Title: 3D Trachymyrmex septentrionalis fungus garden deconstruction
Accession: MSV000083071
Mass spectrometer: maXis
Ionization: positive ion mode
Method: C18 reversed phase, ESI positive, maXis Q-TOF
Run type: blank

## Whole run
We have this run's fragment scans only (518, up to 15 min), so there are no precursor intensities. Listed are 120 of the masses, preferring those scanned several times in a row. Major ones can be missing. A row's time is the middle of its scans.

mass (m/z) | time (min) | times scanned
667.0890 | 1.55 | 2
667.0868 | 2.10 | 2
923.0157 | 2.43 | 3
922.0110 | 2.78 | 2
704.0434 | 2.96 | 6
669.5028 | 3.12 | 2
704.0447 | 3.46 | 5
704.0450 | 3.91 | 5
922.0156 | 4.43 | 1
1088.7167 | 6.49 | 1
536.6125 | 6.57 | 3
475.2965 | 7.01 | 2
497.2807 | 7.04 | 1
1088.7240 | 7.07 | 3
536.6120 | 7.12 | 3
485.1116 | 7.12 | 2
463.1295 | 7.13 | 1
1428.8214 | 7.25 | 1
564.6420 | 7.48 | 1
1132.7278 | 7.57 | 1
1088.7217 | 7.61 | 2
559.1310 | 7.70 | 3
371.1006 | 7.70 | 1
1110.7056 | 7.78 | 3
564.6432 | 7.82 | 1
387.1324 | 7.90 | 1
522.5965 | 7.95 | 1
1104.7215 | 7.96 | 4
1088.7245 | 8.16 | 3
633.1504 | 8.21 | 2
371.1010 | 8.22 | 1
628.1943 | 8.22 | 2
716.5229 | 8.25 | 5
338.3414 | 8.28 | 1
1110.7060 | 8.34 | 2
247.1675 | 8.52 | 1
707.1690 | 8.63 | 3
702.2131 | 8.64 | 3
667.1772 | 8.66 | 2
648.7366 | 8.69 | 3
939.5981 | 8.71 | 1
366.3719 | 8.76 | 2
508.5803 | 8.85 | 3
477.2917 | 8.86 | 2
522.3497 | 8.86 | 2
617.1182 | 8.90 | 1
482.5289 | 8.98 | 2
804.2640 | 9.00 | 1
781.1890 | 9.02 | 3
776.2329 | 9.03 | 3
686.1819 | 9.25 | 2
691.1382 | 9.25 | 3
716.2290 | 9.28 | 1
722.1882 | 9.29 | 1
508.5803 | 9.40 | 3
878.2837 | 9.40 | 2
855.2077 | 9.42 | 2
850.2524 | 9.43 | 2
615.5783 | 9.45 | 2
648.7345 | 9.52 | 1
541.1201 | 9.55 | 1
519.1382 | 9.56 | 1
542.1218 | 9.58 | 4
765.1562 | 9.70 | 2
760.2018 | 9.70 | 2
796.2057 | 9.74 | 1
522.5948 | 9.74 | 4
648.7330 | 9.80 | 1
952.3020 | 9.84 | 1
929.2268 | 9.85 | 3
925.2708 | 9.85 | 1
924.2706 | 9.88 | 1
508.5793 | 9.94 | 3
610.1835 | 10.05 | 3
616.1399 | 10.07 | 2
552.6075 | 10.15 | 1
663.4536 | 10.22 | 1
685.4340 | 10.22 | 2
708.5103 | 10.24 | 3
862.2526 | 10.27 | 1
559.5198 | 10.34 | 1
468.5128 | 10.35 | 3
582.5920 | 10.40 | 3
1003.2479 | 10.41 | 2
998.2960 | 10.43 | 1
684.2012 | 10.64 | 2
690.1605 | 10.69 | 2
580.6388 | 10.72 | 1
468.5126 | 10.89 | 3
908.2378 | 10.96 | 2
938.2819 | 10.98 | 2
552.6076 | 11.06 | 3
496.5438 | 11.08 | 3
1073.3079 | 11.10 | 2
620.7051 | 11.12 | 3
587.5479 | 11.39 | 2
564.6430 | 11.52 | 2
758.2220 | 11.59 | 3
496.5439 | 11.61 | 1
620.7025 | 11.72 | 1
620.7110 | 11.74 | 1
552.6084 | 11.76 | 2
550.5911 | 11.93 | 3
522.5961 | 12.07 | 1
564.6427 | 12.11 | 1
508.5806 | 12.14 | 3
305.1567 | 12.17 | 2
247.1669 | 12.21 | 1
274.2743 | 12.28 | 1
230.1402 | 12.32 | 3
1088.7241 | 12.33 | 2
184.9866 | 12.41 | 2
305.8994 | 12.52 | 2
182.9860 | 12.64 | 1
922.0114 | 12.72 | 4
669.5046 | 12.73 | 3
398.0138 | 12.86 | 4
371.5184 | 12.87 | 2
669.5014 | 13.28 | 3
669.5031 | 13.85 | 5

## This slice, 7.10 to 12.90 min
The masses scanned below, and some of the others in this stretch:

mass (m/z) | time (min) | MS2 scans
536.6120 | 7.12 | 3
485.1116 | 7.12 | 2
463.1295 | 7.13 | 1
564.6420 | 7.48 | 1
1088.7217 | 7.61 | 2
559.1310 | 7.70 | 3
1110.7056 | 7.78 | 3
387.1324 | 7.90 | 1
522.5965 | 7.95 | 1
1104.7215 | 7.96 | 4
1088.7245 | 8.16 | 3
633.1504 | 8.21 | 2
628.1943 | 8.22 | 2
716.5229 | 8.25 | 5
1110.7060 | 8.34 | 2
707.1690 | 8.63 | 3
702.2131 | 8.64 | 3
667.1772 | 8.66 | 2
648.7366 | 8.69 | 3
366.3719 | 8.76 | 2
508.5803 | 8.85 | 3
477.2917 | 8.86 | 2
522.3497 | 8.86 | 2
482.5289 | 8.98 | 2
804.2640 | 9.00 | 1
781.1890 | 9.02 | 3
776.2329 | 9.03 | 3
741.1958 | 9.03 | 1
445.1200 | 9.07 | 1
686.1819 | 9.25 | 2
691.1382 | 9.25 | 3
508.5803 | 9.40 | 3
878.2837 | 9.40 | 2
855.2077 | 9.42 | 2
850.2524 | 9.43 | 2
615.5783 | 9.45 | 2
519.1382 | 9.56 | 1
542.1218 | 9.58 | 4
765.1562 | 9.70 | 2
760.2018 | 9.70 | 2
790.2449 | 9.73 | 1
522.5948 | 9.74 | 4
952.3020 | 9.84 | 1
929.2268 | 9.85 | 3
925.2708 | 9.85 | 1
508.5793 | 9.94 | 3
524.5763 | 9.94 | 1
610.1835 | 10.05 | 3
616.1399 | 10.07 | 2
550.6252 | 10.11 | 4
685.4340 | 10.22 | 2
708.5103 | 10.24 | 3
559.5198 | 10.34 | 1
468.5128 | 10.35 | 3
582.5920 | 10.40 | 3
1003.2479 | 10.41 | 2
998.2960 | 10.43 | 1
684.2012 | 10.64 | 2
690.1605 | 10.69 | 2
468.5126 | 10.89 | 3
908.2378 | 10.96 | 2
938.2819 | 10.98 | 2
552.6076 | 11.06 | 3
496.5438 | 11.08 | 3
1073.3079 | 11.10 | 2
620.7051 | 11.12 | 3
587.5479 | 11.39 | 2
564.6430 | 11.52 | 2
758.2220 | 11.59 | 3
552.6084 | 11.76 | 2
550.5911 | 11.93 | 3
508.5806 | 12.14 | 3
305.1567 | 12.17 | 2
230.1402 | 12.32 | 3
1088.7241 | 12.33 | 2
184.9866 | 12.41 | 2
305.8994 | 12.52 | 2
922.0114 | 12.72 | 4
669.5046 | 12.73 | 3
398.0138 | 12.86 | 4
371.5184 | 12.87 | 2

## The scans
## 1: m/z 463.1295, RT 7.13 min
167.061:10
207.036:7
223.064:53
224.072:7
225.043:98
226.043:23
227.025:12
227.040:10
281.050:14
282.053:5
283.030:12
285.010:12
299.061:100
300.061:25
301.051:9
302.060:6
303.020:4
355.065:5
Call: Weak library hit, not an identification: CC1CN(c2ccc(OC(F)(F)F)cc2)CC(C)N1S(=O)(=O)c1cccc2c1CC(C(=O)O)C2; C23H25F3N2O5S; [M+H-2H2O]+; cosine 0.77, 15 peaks.

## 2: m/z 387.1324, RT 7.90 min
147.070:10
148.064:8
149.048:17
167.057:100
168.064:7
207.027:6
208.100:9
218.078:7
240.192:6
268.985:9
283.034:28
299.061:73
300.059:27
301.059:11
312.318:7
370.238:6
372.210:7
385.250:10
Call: Likely siloxane background ion.

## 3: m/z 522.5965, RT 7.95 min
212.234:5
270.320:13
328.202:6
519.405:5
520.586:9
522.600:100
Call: Composition C36H76N+; not identified further.

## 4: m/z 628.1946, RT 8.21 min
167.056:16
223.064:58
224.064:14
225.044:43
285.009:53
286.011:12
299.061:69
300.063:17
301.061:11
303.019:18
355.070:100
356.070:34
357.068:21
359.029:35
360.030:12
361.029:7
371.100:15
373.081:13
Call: Likely siloxane background ion.

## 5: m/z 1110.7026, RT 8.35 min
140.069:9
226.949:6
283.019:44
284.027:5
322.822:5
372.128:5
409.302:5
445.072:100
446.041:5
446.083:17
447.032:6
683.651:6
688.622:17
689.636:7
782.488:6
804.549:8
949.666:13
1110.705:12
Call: Best ion formula, uncertain: C54H106NNaO18P+. Another ion of the same compound would help confirm this.

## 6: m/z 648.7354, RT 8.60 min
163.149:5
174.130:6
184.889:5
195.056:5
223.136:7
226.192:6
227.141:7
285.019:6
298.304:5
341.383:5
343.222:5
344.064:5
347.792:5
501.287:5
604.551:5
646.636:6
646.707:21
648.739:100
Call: Best ion formula, uncertain: C45H94N+. This scan alone may not settle the call.

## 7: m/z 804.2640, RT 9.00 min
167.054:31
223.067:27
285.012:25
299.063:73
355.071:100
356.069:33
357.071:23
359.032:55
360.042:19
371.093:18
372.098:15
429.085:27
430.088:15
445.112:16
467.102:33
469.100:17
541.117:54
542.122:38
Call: Likely siloxane background ion.

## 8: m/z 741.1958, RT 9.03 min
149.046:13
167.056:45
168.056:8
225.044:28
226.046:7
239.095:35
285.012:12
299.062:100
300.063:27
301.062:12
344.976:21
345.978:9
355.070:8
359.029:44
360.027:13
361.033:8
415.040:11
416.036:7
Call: Likely siloxane background ion.

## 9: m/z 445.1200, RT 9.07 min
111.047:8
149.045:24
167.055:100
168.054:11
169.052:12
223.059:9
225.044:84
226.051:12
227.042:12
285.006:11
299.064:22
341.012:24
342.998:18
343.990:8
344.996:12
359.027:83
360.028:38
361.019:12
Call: Likely siloxane background ion.

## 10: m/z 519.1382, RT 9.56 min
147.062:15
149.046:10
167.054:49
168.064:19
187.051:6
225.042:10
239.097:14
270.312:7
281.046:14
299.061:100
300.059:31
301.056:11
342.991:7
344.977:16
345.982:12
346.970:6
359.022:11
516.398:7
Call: Likely siloxane background ion.

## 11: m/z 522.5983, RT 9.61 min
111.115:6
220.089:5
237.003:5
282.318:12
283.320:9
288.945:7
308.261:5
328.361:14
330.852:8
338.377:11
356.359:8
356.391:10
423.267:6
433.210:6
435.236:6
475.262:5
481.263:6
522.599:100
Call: Best ion formula, uncertain: C36H76N+. This scan alone may not settle the call.

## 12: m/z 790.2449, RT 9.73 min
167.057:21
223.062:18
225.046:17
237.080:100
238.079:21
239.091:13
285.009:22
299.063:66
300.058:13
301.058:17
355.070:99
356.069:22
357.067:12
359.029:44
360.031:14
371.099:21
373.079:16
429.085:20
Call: Likely siloxane background ion.

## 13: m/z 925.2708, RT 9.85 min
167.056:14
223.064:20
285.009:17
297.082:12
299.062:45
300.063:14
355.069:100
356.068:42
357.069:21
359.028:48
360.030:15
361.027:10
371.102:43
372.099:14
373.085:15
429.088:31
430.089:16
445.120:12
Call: Likely siloxane background ion.

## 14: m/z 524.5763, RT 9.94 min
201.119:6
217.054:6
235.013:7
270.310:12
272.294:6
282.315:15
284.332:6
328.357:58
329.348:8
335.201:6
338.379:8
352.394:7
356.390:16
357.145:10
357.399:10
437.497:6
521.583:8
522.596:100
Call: Best ion formula, uncertain: C35H74NO+. Much of the strong signal is not assigned to this ion.

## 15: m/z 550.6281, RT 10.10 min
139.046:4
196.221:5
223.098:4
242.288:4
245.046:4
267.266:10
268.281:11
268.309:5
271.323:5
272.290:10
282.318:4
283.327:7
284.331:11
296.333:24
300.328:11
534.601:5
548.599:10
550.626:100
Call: Composition C38H80N+; not identified further.

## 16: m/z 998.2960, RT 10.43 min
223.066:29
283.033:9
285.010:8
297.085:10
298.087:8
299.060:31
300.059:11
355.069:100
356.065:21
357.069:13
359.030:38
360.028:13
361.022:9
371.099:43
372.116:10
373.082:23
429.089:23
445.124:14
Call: Likely siloxane background ion.

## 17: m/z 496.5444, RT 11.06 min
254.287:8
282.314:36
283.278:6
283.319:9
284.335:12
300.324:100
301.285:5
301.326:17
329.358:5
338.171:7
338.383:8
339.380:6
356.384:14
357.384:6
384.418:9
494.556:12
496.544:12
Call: Composition C33H70NO+; not identified further. This scan alone may not settle the call.

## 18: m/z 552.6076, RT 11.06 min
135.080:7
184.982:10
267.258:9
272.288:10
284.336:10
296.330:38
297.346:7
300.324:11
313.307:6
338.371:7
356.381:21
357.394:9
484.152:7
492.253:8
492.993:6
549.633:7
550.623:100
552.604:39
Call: Best ion formula, uncertain: C37H78NO+. Much of the strong signal is not assigned to this ion.

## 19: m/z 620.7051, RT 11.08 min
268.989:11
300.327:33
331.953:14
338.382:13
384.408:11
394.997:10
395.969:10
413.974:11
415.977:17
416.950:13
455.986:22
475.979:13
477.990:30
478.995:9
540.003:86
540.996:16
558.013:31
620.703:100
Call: Likely inorganic or metal-containing ion. This scan alone may not settle the call.

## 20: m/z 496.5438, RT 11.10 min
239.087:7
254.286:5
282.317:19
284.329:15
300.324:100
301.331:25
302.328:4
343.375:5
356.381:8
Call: Composition C33H70NO+; not identified further. This scan alone may not settle the call.

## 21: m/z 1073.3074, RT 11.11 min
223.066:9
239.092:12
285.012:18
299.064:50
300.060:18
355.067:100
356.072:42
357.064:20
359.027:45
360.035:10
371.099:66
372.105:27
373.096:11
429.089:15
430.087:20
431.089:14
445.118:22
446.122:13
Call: Likely siloxane background ion.

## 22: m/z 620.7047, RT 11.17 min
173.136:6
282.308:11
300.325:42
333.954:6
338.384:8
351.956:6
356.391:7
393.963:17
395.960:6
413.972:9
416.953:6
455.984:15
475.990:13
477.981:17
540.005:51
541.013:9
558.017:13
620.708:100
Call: Likely inorganic or metal-containing ion. This scan alone may not settle the call.

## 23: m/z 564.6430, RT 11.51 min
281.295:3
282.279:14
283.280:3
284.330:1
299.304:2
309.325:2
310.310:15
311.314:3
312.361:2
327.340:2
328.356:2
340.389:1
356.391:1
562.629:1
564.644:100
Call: Best ion formula, uncertain: C39H82N+. This scan alone may not settle the call.

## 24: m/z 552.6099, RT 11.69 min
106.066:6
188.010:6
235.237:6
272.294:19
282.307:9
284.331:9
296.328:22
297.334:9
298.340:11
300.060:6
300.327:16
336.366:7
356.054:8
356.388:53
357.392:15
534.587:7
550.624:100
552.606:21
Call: Best ion formula, uncertain: C37H78NO+.

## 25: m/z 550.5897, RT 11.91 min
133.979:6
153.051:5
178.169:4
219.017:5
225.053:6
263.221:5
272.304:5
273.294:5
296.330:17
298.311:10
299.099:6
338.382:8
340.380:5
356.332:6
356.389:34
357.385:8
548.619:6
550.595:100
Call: Best ion formula, uncertain: C37H76NO+. This scan alone may not settle the call.

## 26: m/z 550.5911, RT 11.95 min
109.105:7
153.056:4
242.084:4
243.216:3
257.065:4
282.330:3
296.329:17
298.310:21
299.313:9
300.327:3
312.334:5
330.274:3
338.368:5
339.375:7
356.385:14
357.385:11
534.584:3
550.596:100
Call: Best ion formula, uncertain: C37H76NO+.

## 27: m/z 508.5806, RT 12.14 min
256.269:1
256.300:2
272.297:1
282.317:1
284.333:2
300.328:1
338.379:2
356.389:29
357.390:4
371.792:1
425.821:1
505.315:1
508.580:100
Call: Best ion formula, uncertain: C35H74N+. This scan alone may not settle the call.

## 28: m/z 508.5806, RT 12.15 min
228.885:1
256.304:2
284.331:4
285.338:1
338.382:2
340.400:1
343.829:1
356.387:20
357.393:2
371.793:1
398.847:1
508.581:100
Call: Best ion formula, uncertain: C35H74N+. This scan alone may not settle the call.

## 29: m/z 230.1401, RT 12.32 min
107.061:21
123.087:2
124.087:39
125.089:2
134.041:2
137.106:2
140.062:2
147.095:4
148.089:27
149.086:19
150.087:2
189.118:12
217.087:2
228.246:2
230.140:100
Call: Best ion formula, uncertain: C12H16N5+. Another ion of the same compound would help confirm this.
Assigned peaks:
107.061: C6H7N2+
124.087: C6H10N3+
230.140: C12H16N5+ precursor

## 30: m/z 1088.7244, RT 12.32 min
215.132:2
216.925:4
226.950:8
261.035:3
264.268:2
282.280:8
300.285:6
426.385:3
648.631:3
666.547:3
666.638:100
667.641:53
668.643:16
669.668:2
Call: Best ion formula, uncertain: C54H107NO18P+. Likely class: Sphingolipids.
Assigned peaks:
282.280: C18H36NO+

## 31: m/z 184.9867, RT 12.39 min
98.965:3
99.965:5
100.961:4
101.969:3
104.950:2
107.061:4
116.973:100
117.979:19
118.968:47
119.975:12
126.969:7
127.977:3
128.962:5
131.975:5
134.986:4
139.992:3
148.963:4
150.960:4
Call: Likely inorganic or metal-containing ion.

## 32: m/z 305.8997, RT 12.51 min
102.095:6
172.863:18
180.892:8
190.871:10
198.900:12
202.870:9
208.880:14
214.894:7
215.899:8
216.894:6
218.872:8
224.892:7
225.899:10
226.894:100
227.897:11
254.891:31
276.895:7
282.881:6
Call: Formula candidates: C7H5BrN3O2S2+, score 0.13.

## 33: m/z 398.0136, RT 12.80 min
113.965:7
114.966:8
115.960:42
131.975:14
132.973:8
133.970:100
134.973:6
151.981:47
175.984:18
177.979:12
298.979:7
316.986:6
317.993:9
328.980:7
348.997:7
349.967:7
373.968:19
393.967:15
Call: Likely inorganic or metal-containing ion.

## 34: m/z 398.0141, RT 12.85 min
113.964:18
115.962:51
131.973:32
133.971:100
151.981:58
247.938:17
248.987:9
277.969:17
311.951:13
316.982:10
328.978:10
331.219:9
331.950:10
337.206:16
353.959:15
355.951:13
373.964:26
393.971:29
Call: Likely inorganic or metal-containing ion.

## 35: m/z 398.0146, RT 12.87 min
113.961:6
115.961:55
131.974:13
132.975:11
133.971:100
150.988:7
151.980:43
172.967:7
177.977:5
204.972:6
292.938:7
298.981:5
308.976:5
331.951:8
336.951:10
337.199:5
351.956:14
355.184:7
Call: Likely inorganic or metal-containing ion.

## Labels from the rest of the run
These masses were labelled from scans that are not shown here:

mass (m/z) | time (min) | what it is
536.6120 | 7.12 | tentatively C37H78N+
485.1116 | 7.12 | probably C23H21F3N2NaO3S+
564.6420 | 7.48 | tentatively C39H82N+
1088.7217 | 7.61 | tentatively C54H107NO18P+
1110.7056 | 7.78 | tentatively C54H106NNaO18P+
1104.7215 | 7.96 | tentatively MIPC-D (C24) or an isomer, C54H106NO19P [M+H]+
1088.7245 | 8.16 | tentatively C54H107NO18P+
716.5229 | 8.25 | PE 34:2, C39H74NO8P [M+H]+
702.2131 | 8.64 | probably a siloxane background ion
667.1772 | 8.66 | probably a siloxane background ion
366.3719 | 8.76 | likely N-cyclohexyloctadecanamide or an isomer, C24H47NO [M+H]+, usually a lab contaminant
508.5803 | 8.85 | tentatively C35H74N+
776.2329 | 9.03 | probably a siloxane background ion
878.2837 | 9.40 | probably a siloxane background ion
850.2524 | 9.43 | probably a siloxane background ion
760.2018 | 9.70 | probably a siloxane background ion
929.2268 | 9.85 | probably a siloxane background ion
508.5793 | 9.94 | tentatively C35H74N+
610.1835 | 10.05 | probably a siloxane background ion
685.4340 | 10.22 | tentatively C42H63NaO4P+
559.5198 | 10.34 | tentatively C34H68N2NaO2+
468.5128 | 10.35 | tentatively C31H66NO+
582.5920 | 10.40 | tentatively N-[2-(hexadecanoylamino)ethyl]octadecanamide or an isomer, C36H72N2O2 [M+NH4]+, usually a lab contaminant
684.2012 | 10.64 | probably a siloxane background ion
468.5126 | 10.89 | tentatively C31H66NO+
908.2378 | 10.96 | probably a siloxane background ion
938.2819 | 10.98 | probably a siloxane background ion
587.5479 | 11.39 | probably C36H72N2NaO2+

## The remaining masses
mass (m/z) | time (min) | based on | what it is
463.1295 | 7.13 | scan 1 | not assigned
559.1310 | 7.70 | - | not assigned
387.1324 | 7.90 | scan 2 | probably a siloxane background ion
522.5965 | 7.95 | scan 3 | probably C36H76N+
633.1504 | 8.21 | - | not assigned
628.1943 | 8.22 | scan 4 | probably a siloxane background ion
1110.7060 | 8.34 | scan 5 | tentatively C54H106NNaO18P+
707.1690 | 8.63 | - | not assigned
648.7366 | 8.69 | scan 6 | tentatively C45H94N+
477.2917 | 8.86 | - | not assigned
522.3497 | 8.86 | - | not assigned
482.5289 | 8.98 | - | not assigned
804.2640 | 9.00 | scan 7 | probably a siloxane background ion
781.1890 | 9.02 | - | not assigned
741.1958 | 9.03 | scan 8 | probably a siloxane background ion
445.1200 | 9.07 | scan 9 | probably a siloxane background ion
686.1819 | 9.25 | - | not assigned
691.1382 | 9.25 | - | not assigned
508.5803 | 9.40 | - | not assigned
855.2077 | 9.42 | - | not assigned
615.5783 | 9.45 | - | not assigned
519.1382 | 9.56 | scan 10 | probably a siloxane background ion
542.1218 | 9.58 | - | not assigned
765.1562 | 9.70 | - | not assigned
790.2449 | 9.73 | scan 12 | probably a siloxane background ion
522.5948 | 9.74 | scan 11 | tentatively C36H76N+
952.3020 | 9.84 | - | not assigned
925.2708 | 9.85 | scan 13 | probably a siloxane background ion
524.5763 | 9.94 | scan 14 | tentatively C35H74NO+ (the spectrum may be mixed)
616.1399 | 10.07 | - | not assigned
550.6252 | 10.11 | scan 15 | probably C38H80N+
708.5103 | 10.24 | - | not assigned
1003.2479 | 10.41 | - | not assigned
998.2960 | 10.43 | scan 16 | probably a siloxane background ion
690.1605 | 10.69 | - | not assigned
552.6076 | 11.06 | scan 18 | tentatively C37H78NO+ (the spectrum may be mixed)
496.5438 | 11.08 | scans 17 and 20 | probably C33H70NO+
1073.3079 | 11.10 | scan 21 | probably a siloxane background ion
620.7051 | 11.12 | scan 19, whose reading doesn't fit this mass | not assigned
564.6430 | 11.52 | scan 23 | tentatively C39H82N+
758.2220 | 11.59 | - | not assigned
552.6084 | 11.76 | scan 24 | tentatively C37H78NO+
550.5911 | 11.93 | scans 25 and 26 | tentatively C37H76NO+
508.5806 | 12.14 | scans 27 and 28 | tentatively C35H74N+
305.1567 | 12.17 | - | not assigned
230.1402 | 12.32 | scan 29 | tentatively C12H16N5+
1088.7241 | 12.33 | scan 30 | tentatively C54H107NO18P+
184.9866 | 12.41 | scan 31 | probably an inorganic or metal-containing ion
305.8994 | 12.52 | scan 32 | not assigned
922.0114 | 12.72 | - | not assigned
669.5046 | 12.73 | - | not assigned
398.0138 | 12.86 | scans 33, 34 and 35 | probably an inorganic or metal-containing ion
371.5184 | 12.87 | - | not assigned